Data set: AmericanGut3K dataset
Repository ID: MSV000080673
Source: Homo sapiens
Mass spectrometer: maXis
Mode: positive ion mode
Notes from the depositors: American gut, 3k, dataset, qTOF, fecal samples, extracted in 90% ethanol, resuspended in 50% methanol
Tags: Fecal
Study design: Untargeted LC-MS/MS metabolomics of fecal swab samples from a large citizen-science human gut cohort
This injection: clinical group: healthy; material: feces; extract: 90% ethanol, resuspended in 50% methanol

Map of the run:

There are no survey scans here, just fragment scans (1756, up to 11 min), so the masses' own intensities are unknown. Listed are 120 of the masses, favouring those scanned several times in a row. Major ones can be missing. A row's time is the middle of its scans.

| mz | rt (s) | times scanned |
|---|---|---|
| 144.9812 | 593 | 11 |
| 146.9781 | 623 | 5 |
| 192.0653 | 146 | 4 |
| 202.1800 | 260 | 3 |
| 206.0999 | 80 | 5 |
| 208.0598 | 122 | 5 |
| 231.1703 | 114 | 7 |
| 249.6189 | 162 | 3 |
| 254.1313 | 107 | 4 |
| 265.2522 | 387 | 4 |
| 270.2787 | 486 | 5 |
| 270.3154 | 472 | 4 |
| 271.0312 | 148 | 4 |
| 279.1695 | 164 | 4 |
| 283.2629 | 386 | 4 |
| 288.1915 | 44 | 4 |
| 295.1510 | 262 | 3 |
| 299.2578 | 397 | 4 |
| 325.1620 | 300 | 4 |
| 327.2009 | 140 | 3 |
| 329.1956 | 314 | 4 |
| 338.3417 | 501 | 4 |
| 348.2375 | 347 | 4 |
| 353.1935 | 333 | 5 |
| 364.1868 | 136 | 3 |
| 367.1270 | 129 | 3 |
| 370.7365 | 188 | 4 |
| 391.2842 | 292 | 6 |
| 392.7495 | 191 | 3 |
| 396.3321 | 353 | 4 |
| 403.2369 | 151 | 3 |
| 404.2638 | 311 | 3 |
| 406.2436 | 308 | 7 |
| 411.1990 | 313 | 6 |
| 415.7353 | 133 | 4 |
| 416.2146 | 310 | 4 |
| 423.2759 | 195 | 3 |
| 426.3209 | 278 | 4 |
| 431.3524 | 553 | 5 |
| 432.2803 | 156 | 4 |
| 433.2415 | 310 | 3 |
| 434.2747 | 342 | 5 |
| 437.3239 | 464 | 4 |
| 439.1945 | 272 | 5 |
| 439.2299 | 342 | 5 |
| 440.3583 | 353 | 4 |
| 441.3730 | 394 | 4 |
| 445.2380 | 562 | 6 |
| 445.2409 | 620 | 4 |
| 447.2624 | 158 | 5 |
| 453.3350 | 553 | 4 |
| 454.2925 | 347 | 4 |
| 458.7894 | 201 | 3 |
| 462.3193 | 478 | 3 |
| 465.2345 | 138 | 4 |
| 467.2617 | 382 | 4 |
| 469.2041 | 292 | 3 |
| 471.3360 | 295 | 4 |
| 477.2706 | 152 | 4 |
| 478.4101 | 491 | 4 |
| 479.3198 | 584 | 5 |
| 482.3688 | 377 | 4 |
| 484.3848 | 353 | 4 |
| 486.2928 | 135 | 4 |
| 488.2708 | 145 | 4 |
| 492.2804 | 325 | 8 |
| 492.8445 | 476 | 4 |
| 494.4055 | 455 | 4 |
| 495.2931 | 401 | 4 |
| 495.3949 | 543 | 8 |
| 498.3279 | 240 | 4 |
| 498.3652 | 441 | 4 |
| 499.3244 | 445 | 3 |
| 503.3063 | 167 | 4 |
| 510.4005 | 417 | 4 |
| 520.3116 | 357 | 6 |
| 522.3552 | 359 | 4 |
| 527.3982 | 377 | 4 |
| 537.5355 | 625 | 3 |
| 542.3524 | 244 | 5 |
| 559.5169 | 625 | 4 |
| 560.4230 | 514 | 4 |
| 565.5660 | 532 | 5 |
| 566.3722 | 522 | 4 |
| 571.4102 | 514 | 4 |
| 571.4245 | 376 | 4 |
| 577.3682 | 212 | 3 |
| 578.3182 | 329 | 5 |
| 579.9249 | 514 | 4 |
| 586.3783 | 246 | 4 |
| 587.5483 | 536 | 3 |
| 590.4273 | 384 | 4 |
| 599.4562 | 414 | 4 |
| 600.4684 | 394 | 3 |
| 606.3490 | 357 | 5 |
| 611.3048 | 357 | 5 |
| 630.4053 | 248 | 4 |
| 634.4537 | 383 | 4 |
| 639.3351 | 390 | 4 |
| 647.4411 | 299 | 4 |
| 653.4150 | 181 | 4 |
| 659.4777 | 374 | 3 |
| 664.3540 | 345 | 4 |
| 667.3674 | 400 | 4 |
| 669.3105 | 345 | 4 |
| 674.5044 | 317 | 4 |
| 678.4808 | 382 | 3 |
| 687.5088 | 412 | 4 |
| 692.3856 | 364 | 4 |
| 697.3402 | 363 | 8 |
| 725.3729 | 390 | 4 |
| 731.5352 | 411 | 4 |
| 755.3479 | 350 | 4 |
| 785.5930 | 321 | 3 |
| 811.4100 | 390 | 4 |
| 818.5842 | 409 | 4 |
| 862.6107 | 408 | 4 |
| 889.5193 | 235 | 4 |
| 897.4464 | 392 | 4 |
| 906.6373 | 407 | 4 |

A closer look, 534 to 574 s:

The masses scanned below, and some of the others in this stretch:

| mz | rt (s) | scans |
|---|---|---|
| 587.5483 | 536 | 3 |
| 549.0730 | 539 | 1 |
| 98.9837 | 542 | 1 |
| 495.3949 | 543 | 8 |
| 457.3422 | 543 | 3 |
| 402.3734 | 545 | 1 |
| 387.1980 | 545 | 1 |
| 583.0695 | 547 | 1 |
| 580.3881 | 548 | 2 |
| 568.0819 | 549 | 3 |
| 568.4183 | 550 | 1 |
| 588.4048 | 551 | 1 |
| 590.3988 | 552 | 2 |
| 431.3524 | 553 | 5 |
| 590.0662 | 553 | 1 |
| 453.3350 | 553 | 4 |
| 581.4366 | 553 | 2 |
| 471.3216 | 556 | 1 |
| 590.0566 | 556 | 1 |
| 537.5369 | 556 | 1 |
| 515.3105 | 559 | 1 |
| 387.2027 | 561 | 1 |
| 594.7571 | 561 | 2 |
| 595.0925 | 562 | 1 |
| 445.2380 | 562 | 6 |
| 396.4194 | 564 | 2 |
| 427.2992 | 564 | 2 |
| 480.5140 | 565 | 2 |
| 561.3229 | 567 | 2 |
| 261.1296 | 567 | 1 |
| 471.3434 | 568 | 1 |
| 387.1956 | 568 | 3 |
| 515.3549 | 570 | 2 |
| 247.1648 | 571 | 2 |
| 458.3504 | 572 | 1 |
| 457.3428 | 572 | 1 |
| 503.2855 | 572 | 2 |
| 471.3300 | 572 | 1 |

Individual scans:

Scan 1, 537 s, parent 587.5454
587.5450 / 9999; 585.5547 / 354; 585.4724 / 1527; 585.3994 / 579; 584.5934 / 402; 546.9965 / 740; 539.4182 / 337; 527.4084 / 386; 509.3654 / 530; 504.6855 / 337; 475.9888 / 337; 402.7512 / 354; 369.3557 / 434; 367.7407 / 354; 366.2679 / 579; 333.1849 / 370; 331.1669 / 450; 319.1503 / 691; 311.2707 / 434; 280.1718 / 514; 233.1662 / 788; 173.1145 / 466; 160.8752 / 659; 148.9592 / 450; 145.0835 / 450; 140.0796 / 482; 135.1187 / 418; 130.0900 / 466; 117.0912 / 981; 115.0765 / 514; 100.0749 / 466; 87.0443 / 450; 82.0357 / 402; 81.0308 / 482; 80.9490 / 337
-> Small ions: 117.0912 C6H13O2+, 87.0443 C4H7O2+. Formula: undetermined. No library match.

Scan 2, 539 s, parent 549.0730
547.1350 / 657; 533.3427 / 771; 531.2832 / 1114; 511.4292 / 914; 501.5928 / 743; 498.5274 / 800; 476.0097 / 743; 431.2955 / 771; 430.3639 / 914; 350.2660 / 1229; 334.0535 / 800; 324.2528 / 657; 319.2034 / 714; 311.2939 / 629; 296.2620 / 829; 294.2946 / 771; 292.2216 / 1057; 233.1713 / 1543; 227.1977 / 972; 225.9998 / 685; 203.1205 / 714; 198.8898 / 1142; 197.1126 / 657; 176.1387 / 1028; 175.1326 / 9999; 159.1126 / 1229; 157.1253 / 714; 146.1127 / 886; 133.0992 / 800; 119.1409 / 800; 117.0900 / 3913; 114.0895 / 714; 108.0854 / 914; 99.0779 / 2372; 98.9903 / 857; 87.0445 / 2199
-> Small ions: 87.0445 C4H7O2+. Formula: undetermined. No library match.

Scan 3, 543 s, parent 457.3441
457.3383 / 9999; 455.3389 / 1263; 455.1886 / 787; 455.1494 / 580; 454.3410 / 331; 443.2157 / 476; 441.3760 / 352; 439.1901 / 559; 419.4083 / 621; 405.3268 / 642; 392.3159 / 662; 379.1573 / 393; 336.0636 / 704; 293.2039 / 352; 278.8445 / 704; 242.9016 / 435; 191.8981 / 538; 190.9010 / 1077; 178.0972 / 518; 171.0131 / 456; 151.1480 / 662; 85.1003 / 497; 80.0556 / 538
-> Best ion formula, uncertain: C28H45N2O3+. A better scan would help confirm this.

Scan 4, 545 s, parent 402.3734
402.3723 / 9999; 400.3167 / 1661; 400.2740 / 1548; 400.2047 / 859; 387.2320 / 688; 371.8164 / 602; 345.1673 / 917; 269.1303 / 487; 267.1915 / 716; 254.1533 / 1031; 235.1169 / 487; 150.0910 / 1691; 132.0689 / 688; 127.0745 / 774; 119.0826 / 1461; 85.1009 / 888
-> Best ion formula, uncertain: C27H48NO+. A better scan would help confirm this.

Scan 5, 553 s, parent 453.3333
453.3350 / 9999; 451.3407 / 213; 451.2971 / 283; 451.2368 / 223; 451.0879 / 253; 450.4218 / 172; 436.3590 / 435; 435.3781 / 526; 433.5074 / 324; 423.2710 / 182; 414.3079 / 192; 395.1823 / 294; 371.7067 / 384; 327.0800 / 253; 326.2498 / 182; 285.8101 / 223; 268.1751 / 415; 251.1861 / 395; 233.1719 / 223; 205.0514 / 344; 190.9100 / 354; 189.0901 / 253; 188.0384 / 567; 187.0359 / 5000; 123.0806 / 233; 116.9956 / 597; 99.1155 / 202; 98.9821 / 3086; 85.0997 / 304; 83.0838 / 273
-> Best ion formula, uncertain: C30H45O3+. A better scan would help confirm this.

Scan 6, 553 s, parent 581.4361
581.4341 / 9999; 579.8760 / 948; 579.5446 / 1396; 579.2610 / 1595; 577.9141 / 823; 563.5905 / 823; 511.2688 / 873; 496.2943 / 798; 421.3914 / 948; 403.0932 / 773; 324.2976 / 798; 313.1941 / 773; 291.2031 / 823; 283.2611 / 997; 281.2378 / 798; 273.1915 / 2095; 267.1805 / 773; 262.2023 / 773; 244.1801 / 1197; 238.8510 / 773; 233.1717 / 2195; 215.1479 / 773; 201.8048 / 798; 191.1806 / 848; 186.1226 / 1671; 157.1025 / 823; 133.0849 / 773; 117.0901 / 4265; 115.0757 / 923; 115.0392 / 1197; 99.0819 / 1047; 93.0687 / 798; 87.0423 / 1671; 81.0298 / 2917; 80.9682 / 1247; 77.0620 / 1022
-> Best ion formula, uncertain: C32H62NaO7+. A better scan would help confirm this.

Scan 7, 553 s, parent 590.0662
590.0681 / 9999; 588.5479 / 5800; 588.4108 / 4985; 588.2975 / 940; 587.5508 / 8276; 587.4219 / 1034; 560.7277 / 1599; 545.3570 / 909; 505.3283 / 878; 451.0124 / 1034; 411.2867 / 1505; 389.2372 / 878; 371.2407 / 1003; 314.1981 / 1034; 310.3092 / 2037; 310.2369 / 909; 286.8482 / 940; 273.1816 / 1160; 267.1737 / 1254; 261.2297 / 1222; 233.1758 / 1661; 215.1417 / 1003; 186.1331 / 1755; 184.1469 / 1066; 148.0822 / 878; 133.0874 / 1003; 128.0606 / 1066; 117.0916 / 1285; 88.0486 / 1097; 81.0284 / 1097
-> Reads as inorganic or metal-containing ion. A better scan would help confirm this. Estimated probability 0.78.

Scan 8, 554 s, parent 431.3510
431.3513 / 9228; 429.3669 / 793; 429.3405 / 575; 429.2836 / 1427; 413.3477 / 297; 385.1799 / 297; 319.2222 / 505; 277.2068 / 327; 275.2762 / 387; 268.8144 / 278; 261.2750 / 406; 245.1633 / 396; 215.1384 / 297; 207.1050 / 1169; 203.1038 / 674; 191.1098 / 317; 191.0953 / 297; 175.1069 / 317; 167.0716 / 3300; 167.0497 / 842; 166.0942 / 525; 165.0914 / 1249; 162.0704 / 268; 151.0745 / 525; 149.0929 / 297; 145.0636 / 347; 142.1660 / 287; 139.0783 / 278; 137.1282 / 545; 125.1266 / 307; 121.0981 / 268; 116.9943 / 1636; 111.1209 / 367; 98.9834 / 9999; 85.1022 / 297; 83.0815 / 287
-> Composition C28H47O3+; not identified further. A better scan would help confirm this. Some main peaks are unassigned, so the spectrum may be mixed.

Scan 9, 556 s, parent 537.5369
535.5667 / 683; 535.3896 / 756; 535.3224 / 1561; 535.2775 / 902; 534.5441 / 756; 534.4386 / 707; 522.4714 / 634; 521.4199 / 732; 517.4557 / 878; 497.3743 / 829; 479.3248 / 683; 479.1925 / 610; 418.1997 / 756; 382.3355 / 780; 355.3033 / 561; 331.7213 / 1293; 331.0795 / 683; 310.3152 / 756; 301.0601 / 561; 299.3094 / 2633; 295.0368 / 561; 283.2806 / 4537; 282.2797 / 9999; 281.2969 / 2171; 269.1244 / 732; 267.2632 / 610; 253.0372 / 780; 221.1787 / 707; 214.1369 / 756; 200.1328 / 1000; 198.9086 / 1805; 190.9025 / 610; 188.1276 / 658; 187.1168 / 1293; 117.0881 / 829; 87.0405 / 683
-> Best ion formula, uncertain: C34H69N2O2+.

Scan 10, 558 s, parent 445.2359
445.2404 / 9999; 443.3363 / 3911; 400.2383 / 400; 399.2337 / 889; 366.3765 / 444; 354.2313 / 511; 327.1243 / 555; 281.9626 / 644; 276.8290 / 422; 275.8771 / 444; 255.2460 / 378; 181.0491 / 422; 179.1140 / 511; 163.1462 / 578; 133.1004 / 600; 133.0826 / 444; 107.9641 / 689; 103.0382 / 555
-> Small ions: 133.1004 C10H13+, 103.0382 C4H7O3+. Formula: undetermined. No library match.

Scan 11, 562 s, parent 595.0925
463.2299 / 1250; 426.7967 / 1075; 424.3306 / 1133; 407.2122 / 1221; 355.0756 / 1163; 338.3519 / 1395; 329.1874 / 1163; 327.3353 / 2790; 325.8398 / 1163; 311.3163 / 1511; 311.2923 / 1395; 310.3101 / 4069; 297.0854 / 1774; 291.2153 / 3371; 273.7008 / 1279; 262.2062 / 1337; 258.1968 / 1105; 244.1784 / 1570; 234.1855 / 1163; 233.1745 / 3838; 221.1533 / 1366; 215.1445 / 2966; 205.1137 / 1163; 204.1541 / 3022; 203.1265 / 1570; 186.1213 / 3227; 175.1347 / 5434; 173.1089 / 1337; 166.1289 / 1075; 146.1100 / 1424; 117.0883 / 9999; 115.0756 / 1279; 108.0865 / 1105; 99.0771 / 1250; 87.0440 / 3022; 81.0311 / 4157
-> Small ions: 115.0756 C6H11O2+, 87.0440 C4H7O2+. Formula: undetermined. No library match.

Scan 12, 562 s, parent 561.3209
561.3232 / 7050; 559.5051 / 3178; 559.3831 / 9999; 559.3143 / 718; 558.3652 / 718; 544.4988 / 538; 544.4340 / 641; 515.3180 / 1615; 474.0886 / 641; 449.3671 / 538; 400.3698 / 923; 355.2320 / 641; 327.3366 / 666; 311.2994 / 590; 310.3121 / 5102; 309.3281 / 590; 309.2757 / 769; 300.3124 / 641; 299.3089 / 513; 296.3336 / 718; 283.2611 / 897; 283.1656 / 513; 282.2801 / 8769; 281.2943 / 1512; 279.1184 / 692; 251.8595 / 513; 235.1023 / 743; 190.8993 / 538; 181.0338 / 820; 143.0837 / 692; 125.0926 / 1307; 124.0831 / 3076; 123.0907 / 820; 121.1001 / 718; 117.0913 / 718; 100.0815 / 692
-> Small ions: 123.0907 C7H11N2+, 121.1001 C9H13+, 117.0913 C6H13O2+. Formula: undetermined. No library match.

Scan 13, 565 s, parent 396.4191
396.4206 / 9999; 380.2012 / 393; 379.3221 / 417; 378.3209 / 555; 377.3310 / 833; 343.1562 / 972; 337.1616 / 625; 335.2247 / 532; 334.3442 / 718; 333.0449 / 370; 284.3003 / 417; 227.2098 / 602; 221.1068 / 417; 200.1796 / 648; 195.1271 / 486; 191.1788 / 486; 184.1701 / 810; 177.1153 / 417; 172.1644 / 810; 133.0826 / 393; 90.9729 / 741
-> Best ion formula, uncertain: C26H54NO+. A better scan would help confirm this.

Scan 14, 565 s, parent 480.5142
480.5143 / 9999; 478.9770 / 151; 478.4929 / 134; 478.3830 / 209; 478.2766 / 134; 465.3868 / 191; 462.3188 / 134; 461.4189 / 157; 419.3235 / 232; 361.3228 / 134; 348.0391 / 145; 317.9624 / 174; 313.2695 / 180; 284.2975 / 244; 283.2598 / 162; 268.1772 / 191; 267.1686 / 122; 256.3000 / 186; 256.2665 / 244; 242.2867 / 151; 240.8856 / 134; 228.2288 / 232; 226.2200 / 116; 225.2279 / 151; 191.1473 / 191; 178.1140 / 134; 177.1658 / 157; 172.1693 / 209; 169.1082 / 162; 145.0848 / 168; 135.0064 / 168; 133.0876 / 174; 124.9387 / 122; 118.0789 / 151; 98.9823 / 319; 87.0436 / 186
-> Best ion formula, uncertain: C32H66NO+. A better scan would help confirm this.

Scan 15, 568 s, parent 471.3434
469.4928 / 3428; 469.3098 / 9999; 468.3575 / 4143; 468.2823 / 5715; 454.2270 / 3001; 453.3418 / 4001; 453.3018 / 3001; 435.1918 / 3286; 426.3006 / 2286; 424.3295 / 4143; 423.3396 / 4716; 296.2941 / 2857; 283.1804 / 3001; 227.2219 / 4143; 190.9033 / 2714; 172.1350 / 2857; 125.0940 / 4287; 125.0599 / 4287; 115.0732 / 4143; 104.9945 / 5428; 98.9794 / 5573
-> Precursor loses CH4S to 423.3396. Small ions: 125.0599 C7H9O2+. Formula: undetermined. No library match.

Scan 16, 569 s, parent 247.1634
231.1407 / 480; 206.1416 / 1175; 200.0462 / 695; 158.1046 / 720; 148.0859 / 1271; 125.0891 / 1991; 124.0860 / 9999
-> Best ion formula, uncertain: C11H23N2O4+. A better scan would help confirm this. Some main peaks are unassigned, so the spectrum may be mixed.

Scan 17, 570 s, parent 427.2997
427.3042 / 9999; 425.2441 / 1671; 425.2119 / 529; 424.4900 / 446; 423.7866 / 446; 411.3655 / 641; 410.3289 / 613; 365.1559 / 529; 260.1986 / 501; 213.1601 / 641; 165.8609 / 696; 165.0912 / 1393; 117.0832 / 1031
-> Best ion formula, uncertain: C22H44NaO6+. A better scan would help confirm this.

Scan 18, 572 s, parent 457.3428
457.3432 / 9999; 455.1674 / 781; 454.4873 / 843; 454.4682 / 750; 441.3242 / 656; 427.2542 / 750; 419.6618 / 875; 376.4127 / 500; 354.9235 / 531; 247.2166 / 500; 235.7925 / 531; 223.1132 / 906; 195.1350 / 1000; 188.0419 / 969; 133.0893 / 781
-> Best ion formula, uncertain: C28H45N2O3+. A better scan would help confirm this.

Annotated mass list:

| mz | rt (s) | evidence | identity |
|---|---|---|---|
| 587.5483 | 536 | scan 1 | unassigned |
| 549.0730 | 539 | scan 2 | unassigned |
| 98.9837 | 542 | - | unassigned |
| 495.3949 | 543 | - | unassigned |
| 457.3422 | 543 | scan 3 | tentatively C28H45N2O3+ |
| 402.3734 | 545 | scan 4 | tentatively C27H48NO+ |
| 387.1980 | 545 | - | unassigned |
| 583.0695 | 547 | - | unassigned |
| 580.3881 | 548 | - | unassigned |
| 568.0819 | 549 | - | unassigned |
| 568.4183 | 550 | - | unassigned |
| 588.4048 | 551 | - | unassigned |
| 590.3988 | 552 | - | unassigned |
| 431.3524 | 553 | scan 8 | probably C28H47O3+ (the spectrum may be mixed) |
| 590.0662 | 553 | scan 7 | probably an inorganic or metal-containing ion |
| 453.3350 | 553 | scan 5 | tentatively C30H45O3+ |
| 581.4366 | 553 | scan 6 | tentatively C32H62NaO7+ |
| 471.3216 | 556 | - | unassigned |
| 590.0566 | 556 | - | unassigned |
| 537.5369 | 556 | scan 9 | tentatively C34H69N2O2+ |
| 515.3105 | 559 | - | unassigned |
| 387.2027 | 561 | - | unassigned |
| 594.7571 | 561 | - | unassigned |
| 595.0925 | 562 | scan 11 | unassigned |
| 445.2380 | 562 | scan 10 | unassigned |
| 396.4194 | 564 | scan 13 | tentatively C26H54NO+ |
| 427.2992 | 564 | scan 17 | tentatively C22H44NaO6+ |
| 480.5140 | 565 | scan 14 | tentatively C32H66NO+ |
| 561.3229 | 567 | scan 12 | unassigned |
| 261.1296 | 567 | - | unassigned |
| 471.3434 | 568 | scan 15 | unassigned |
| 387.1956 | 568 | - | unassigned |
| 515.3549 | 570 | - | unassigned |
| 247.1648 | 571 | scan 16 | tentatively C11H23N2O4+ (the spectrum may be mixed) |
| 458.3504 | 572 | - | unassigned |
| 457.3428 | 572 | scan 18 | tentatively C28H45N2O3+ |
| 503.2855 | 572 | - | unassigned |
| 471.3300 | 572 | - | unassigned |